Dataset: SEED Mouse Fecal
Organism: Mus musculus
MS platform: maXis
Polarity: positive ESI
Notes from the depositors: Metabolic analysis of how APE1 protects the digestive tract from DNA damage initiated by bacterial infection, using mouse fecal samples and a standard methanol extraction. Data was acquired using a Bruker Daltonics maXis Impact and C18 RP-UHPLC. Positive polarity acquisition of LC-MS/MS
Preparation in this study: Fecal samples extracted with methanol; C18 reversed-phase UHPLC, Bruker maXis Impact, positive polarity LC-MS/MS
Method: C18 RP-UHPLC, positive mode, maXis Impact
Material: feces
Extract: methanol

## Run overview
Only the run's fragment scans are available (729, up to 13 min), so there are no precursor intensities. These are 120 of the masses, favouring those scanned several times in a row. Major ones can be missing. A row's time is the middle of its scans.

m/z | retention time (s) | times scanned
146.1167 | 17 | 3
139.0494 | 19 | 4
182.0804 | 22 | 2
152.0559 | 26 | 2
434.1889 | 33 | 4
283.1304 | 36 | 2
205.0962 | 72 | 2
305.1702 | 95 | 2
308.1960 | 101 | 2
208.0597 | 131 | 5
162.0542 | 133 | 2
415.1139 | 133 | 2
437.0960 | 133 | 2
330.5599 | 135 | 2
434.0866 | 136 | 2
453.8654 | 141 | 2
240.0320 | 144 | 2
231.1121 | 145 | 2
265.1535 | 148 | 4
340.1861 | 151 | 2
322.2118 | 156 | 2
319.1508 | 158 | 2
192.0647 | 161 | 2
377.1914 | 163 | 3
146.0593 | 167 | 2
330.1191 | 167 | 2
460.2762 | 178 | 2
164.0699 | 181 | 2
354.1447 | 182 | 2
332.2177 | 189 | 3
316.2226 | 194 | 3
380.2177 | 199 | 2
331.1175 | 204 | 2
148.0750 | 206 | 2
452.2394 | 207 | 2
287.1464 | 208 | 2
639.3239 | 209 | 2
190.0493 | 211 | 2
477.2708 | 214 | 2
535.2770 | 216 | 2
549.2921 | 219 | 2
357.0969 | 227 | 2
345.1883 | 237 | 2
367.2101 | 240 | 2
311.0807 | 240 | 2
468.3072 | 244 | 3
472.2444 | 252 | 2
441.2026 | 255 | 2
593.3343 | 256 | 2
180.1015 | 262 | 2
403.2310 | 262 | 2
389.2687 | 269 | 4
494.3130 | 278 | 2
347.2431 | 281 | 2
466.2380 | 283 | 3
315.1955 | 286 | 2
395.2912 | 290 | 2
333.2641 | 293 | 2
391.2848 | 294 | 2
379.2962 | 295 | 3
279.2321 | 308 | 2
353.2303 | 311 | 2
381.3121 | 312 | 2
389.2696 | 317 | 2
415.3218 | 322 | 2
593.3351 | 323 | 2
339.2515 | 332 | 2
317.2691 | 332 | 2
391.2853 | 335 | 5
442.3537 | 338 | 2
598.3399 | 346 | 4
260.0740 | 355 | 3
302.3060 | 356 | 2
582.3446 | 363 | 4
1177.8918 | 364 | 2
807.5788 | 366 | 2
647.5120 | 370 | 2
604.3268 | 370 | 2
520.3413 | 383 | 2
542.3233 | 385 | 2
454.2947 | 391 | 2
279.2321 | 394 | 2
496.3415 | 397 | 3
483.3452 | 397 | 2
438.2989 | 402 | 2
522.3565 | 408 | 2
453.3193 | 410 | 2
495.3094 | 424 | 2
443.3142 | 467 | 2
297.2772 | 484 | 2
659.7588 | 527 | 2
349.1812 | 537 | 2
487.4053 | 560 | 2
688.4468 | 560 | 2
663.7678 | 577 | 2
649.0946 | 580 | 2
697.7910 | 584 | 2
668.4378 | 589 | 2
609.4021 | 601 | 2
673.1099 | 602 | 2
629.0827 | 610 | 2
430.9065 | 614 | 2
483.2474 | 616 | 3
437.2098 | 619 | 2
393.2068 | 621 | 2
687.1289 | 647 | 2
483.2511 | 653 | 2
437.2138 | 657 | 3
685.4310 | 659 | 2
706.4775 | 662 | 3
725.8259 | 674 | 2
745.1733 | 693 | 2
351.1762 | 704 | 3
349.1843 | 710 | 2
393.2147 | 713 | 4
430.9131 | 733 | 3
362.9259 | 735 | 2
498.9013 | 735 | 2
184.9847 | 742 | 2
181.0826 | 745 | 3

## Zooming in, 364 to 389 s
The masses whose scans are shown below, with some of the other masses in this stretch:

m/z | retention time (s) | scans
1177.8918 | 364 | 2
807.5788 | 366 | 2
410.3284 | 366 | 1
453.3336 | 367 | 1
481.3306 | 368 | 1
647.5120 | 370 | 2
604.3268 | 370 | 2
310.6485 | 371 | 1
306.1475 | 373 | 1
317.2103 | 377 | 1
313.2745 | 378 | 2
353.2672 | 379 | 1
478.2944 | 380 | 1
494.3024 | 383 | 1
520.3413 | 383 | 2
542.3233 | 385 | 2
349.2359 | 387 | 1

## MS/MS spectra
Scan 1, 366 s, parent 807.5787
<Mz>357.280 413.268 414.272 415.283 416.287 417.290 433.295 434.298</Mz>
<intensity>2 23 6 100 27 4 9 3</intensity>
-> The ion is C48H80NaO8+. Confidence 1.00. Class: Steroids and steroid derivatives.

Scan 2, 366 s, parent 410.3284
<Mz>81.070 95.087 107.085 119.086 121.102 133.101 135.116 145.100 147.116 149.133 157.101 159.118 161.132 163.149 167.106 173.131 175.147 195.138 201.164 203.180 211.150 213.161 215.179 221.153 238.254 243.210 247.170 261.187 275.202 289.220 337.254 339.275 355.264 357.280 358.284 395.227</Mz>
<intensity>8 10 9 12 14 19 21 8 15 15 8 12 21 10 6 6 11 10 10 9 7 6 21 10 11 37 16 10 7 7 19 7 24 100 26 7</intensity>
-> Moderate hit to Deoxycholic acid, CC(CCC(=O)O)C1CCC2C3CCC4CC(O)CCC4(C)C3CC(O)C12C; C24H40O4 as [M+NH4]+. The formula is firmer than the structure. Could also be ChenoDeoxyCholic acid (CC(CCC(=O)O)C1CCC2C3C(O)CC4CC(O)CCC4(C)C3CCC12C). (Lipids and lipid-like molecules / Steroids and steroid derivatives).
Peaks: 357.280 C24H37O2+ (2 H2O + NH3 lost); 221.153 C14H21O2+; 215.179 C16H23+; 201.164 C15H21+; 195.138 C12H19O2+; 175.147 C13H19+; 163.149 C12H19+; 161.132 C12H17+; 159.118 C12H15+; 149.133 C11H17+; 147.116 C11H15+; 145.100 C11H13+; 135.116 C10H15+; 133.101 C10H13+; 121.102 C9H13+; 119.086 C9H11+; 107.085 C8H11+; 95.087 C7H11+; 81.070 C6H9+

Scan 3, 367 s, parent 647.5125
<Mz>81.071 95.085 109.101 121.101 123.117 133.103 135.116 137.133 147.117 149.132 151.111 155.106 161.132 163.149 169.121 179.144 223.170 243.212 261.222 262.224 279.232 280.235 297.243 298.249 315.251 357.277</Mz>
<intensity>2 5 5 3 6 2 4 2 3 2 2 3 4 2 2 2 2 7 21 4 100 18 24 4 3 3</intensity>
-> Tentative composition C36H71O9+. Confidence 0.57.
Peaks: 297.243 C18H33O3+; 279.232 C18H31O2+; 261.222 C18H29O+; 243.212 C18H27+; 123.117 C9H15+; 109.101 C8H13+; 95.085 C7H11+

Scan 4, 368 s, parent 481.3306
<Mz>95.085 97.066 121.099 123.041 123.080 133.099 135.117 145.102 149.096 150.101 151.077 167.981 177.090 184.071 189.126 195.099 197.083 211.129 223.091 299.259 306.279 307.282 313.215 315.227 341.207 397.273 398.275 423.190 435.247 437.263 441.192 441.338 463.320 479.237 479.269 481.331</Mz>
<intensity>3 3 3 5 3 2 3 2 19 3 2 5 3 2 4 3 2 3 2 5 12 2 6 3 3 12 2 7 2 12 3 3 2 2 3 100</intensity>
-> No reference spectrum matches. Tentative formulas, best first: C26H45N2O6+ 0.13. Losses from the precursor: H2O to 463.320. Small ions: 135.117 C10H15+, 97.066 C6H9O+.

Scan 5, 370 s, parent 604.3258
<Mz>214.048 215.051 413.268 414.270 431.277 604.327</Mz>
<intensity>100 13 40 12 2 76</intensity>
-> Tentative composition C34H47NNaO7+. Confidence 0.64.
Chance of each structure for C34H47NO7 [M+Na]+: 0.23 CC(CCC(=O)O)C1CCC2C3C(O)CC4CC(OC(=O)CC5C(=O)Nc6ccccc65)CCC4(C)C3CC(O)C12C (in silico); 0.77 not listed

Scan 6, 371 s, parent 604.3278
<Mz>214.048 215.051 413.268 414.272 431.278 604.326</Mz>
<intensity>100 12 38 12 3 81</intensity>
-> Tentative composition C34H47NNaO7+. Confidence 0.64.
Chance of each structure for C34H47NO7 [M+Na]+: 0.23 CC(CCC(=O)O)C1CCC2C3C(O)CC4CC(OC(=O)CC5C(=O)Nc6ccccc65)CCC4(C)C3CC(O)C12C (in silico); 0.77 not listed

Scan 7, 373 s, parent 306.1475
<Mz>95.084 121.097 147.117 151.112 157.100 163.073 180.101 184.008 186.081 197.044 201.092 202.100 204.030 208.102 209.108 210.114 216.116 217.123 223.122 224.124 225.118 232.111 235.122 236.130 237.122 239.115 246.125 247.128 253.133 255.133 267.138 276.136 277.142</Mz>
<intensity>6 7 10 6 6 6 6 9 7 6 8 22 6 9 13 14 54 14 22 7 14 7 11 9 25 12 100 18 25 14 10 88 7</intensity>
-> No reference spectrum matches. Tentative formulas, best first: C13H25NO5P+ 0.18. Losses from the precursor: CH2O to 276.136, C2H4O2 to 246.125.

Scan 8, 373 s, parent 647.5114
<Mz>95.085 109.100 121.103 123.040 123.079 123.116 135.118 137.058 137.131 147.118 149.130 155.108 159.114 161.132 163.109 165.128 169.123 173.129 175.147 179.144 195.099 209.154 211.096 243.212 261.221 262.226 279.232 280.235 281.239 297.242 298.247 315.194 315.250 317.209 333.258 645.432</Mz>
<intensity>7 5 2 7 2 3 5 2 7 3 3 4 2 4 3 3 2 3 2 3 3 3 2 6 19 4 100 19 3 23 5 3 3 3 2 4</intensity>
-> Tentative composition C36H71O9+. Confidence 0.57.
Peaks: 297.242 C18H33O3+; 279.232 C18H31O2+; 261.221 C18H29O+; 243.212 C18H27+; 137.131 C10H17+; 135.118 C10H15+; 109.100 C8H13+; 95.085 C7H11+

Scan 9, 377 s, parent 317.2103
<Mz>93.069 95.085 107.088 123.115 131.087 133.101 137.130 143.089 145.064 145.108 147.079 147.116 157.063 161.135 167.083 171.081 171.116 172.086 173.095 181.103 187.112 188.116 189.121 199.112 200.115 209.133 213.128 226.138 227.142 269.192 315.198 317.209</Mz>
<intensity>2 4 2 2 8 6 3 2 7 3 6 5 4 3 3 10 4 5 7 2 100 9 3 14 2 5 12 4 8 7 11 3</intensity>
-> C20H29O3+; most likely C20H28O3 as [M+H]+. No structure assigned. A better scan would help confirm this. Confidence 0.74.
Chance of each structure for C20H28O3 [M+H]+: 0.12 CC(C)c1ccc2c(c1)C(O)CC1C(C)(C(=O)O)CCCC21C; 0.09 CC(C)c1ccc2c(c1)C(=O)CC1C2(C)CCC(O)C1(C)CO; 0.05 12-Hydroxydehydroabietic Acid, CC(C)c1cc2c(cc1O)C1(C)CCCC(C)(C(=O)O)C1CC2; 0.04 4beta-Carboxy-19-nortotarol, CC(C)c1c(O)ccc2c1CCC1C(C)(C(=O)O)CCCC21C; 0.03 Majusanic acid E, CC(CO)c1ccc2c(c1)CCC1C(C)(C(=O)O)CCCC21C; 0.67 not listed
Peaks: 317.209 C20H29O3+ (precursor); 269.192 C19H25O+ (CH4O2 lost); 227.142 C16H19O+ (C4H10O2 lost); 213.128 C15H17O+; 199.112 C14H15O+; 187.112 C13H15O+; 173.095 C12H13O+; 171.081 C12H11O+; 147.116 C11H15+; 147.079 C10H11O+; 145.064 C10H9O+; 133.101 C10H13+; 131.087 C10H11+

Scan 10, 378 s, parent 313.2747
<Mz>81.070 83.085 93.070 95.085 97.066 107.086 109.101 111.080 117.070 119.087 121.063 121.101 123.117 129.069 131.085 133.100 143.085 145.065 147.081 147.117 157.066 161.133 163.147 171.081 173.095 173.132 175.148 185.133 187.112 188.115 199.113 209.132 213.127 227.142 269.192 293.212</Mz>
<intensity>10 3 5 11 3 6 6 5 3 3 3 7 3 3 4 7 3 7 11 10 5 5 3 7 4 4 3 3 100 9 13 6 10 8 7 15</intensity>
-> The ion is C19H37O3+. Much of the strong signal is not assigned to this ion.

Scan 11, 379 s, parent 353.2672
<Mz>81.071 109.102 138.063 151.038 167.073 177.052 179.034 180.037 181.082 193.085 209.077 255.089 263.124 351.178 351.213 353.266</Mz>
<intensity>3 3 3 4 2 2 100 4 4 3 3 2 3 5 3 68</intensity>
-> Tentative composition C21H37O4+. A better scan would help confirm this.

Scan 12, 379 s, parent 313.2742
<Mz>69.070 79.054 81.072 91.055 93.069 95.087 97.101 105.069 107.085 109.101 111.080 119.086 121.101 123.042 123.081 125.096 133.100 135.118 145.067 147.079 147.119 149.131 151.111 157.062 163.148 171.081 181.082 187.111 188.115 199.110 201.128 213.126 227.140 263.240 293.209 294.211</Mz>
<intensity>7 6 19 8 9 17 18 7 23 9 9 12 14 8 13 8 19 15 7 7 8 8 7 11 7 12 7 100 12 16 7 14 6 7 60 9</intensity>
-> The ion is C19H37O3+. A better scan would help confirm this. Much of the strong signal is not assigned to this ion.

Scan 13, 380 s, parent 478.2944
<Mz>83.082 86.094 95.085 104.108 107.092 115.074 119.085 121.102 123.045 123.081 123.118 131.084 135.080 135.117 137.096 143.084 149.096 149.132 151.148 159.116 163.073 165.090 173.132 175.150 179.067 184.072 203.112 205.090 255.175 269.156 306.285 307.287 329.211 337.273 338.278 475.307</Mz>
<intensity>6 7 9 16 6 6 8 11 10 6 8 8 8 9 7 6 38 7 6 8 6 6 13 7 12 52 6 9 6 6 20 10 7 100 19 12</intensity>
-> Tentative composition C23H45NO7P+. Confidence 0.56. Class: Glycerophospholipids.
Peaks: 337.273 C21H37O3+; 255.175 C18H23O+; 184.072 C5H15NO4P+; 173.132 C13H17+; 165.090 C10H13O2+; 163.073 C10H11O2+; 159.116 C12H15+; 151.148 C11H19+; 149.132 C11H17+; 149.096 C10H13O+; 143.084 C11H11+; 137.096 C9H13O+; 135.117 C10H15+; 135.080 C9H11O+; 131.084 C10H11+; 123.118 C9H15+; 123.081 C8H11O+; 123.045 C7H7O2+; 121.102 C9H13+; 119.085 C9H11+; 115.074 C6H11O2+; 104.108 C5H14NO+; 95.085 C7H11+; 86.094 C5H12N+

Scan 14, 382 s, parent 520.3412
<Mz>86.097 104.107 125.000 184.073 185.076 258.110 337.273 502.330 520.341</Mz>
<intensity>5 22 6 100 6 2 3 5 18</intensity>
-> LPC 18:2, C26H50NO7P, [M+H]+; lysophosphatidylcholine by its class-specific fragments.
Peaks: 520.341 C26H51NO7P+ (precursor); 502.330 C26H49NO6P+ (H2O lost); 184.073 C5H15NO4P+; 125.000 C2H6O4P+; 104.107 C5H14NO+; 86.097 C5H12N+

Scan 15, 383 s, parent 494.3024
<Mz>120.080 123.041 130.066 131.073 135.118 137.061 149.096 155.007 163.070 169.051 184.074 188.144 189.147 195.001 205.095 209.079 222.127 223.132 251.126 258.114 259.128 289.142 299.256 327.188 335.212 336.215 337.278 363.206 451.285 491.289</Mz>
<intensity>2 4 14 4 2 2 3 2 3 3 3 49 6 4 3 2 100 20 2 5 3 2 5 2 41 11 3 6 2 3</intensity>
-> C29H40N3O4+; most likely C29H39N3O4 as [M+H]+. No structure assigned. Confidence 0.85. Class: Carboxylic acids and derivatives.
Peaks: 335.212 C22H27N2O+; 258.114 C15H16NO3+; 222.127 C16H16N+; 188.144 C13H18N+; 130.066 C9H8N+

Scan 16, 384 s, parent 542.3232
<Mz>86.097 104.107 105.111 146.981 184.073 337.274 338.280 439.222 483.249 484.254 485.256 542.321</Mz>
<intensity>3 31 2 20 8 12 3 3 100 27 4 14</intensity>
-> Comes out with scan 14, and the two masses fit one molecule, C26H50NO7P, as [M+H]+ there and [M+Na]+ here. So this ion is probably C26H50NNaO7P+.
Peaks: 542.321 C26H50NNaO7P+ (precursor); 483.249 C23H41NaO7P+ (C3H9N lost); 337.274 C21H37O3+; 146.981 C2H5NaO4P+; 104.107 C5H14NO+

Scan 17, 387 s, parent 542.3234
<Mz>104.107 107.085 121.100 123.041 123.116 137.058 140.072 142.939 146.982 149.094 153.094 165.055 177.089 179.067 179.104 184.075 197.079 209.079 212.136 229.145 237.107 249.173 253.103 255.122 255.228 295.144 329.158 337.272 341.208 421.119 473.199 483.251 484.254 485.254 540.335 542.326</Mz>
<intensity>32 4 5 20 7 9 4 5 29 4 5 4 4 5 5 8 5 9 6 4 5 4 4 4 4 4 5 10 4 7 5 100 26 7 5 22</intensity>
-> Elutes with scan 14, and the two masses fit one molecule, C26H50NO7P, as [M+H]+ there and [M+Na]+ here. Probably LPC 18:2, C26H50NO7P, as [M+Na]+. Another ion of the same compound would help confirm this. Confidence 0.77.
Peaks: 542.326 C26H50NNaO7P+ (precursor); 483.251 C23H41NaO7P+ (C3H9N lost); 341.208 C15H34O6P+; 237.107 C11H18NaO4+; 179.104 C9H16NaO2+; 179.067 C8H12NaO3+; 146.982 C2H5NaO4P+; 123.116 C9H15+; 123.041 C5H8NaO2+; 104.107 C5H14NO+

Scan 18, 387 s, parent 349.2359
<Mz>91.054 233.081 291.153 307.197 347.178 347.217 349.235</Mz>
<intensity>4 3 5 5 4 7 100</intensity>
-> Tentative composition C21H33O4+. A better scan would help confirm this.

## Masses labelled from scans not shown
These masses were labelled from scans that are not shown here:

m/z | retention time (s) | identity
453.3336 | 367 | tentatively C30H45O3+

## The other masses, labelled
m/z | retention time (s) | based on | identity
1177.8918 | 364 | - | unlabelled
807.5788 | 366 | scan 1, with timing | probably [2M+Na]+ of the molecule that gives 410.3284 (tentatively Deoxycholic acid or an isomer)
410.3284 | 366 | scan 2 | tentatively Deoxycholic acid or an isomer, C24H40O4 [M+NH4]+
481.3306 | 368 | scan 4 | unlabelled
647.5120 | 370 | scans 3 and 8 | tentatively C36H71O9+
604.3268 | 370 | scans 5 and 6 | tentatively C34H47NNaO7+
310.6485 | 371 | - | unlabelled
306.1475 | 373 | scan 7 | unlabelled
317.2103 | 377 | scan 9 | probably C20H28O3 [M+H]+
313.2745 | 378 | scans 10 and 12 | probably C19H37O3+ (the spectrum may be mixed)
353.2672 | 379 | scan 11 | tentatively C21H37O4+
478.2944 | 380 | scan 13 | tentatively C23H45NO7P+
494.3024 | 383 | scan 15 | probably C29H39N3O4 [M+H]+
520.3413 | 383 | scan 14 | LPC 18:2, C26H50NO7P [M+H]+
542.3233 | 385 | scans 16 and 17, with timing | probably [M+Na]+ of the molecule that gives 520.3413 (LPC 18:2)
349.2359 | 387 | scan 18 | tentatively C21H33O4+

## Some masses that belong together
- At 366 s, 2 masses probably come from one molecule, tentatively Deoxycholic acid or an isomer (C24H40O4): 410.3284 [M+NH4]+ and 807.5788 [2M+Na]+.
- At 383 s, 2 masses probably come from one molecule, LPC 18:2 (C26H50NO7P): 520.3413 [M+H]+ and 542.3233 [M+Na]+.